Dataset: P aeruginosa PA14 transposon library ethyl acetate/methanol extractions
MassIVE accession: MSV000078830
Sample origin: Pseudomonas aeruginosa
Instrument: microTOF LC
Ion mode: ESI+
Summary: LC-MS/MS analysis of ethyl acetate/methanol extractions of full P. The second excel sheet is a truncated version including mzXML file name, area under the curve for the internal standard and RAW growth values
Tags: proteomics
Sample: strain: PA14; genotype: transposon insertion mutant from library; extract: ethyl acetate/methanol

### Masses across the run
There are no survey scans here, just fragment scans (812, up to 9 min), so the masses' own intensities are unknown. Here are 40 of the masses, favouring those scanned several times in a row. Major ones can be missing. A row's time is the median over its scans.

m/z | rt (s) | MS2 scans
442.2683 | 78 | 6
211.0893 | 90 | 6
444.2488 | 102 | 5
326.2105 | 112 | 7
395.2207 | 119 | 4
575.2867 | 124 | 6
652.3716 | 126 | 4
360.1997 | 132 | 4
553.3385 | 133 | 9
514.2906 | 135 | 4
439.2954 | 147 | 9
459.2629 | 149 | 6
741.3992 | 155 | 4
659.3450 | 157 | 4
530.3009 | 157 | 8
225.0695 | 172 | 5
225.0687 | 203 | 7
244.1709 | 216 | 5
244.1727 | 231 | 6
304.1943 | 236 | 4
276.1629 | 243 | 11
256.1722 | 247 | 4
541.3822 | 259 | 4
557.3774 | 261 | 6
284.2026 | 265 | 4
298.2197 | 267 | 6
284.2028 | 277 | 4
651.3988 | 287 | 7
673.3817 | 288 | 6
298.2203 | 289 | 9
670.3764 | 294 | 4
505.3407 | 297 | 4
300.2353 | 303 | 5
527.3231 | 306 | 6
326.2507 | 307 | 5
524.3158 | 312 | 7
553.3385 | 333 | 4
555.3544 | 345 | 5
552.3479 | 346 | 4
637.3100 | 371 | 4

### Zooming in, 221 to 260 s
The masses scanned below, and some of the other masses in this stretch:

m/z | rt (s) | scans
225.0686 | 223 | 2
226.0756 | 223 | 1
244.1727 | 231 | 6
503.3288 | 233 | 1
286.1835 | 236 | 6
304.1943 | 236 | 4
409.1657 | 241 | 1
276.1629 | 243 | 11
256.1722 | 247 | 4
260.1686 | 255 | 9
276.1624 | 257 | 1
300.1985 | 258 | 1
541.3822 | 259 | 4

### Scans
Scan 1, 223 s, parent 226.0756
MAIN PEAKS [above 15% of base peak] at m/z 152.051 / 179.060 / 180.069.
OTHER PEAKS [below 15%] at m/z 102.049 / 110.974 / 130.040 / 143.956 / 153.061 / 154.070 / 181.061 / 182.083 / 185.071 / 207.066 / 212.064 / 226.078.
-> Reads as calcium adduct ion (CaC6H18O6+). This scan alone may not settle the call. (p = 0.61)

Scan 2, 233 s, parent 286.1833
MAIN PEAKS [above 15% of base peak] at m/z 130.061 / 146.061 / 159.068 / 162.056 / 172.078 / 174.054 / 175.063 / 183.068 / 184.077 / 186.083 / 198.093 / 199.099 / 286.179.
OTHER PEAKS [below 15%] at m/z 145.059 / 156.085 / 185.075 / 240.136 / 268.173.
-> Tentatively 1-hydroxy-2-(non-1-en-1-yl)quinolin-4-one, CCCCCCCC=Cc1cc(=O)c2ccccc2n1O (C18H23NO2, [M+H]+). (p = 0.55). Likely class: Quinolines and derivatives.
Chance of each structure for C18H23NO2 [M+H]+:
0.55 1-hydroxy-2-(non-1-en-1-yl)quinolin-4-one, CCCCCCCC=Cc1cc(=O)c2ccccc2n1O
0.17 CCCCCC=CCc1c(C)c(O)c2ccccc2[n+]1[O-]
0.28 something else
Annotated peaks:
286.179 precursor
268.173 C18H22NO+ loss of H2O
240.136 C16H18NO+ loss of C2H6O
198.093 C13H12NO+ loss of C5H12O
184.077 C12H10NO+
174.054 C10H8NO2+
162.056 C9H8NO2+
146.061 C9H8NO+

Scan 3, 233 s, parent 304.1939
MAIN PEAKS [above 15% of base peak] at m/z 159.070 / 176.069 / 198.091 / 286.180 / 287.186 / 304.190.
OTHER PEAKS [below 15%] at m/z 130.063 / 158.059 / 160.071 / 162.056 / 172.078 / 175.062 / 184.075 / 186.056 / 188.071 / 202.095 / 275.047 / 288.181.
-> Best ion formula, uncertain: C18H26NO3+. (p = 0.61).
Annotated peaks:
304.190 precursor
286.180 C18H24NO2+ loss of H2O
188.071 C11H10NO2+
176.069 C10H10NO2+
162.056 C9H8NO2+
158.059 C10H8NO+

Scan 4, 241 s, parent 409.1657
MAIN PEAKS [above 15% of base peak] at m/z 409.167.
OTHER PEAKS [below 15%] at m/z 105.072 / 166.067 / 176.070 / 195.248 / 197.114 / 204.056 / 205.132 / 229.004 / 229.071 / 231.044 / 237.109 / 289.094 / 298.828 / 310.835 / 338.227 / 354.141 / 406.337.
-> The ion is C22H26NaO6+. Another ion of the same compound would help confirm this.

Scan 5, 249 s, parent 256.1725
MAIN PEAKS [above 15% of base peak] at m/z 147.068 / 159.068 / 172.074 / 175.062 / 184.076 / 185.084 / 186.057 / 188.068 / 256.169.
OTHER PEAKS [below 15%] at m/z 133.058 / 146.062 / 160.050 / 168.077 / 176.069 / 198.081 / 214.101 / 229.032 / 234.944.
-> The ion is C17H22NO+. (p = 0.91). Likely class: Quinolines and derivatives. This scan alone may not settle the call.
Annotated peaks:
256.169 precursor
184.076 C12H10NO+ loss of C5H12
172.074 C11H10NO+ loss of C6H12
146.062 C9H8NO+

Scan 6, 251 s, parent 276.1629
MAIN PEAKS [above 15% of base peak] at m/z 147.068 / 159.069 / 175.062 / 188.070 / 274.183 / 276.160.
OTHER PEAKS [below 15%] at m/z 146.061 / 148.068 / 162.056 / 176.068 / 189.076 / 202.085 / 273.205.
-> Best ion formula, uncertain: C16H22NO3+. This scan alone may not settle the call. (p = 0.66).
Chance of each structure:
0.09 2-heptyl-1,3-dihydroxyquinolin-4-one, CCCCCCCc1c(O)c(=O)c2ccccc2n1O as [M+H]+
0.07 1-hydroxy-2-(7-hydroxyheptyl)quinolin-1-ium-4-ol, OCCCCCCCc1cc(O)c2ccccc2[n+]1O as [M+H]+
0.07 3-hydroxy-2-(7-hydroxyheptyl)-1H-quinolin-4-one, OCCCCCCCc1nc2ccccc2c(O)c1O as [M+H]+ (in silico)
0.77 something else
Annotated peaks:
276.160 precursor
202.085 C12H12NO2+ loss of C4H10O
188.070 C11H10NO2+ loss of C5H12O
162.056 C9H8NO2+
146.061 C9H8NO+

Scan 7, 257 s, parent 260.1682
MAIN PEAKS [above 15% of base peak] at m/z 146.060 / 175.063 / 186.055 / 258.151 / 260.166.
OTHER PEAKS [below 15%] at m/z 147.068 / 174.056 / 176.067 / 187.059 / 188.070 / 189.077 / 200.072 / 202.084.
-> Tentatively 2-heptyl-3-hydroxy-4(1H)-Quinolone, CCCCCCCc1nc2ccccc2c(O)c1O (C16H21NO2, [M+H]+). (p = 0.51).
Chance of each structure for C16H21NO2 [M+H]+:
0.51 2-heptyl-3-hydroxy-4(1H)-Quinolone, CCCCCCCc1nc2ccccc2c(O)c1O
0.49 something else
Annotated peaks:
260.166 precursor
202.084 C12H12NO2+ loss of C4H10
188.070 C11H10NO2+ loss of C5H12
174.056 C10H8NO2+ loss of C6H14
146.060 C9H8NO+

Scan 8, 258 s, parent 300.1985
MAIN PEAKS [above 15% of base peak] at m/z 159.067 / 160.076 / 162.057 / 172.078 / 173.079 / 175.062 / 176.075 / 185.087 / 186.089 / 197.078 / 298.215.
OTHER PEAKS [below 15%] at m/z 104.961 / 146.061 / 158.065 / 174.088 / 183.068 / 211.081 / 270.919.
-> Reads as calcium adduct ion (CaC18H30N+). (p = 0.54)

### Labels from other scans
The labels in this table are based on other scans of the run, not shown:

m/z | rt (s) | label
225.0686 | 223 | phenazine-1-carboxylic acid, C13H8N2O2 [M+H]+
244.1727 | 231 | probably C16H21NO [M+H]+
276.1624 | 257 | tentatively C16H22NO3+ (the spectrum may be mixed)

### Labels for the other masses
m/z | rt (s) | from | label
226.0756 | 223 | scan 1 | probably a calcium adduct ion
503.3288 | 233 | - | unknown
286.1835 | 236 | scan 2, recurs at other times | tentatively 1-hydroxy-2-(non-1-en-1-yl)quinolin-4-one, C18H23NO2 [M+H]+ (perhaps background, or a peak's tail)
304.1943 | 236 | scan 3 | tentatively C18H26NO3+
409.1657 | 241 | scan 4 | probably C22H26NaO6+
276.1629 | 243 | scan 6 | tentatively C16H22NO3+
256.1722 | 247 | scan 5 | probably C17H22NO+
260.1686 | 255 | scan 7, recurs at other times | tentatively 2-heptyl-3-hydroxy-4(1H)-Quinolone, C16H21NO2 [M+H]+ (perhaps background, or a peak's tail)
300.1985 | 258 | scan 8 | probably a calcium adduct ion
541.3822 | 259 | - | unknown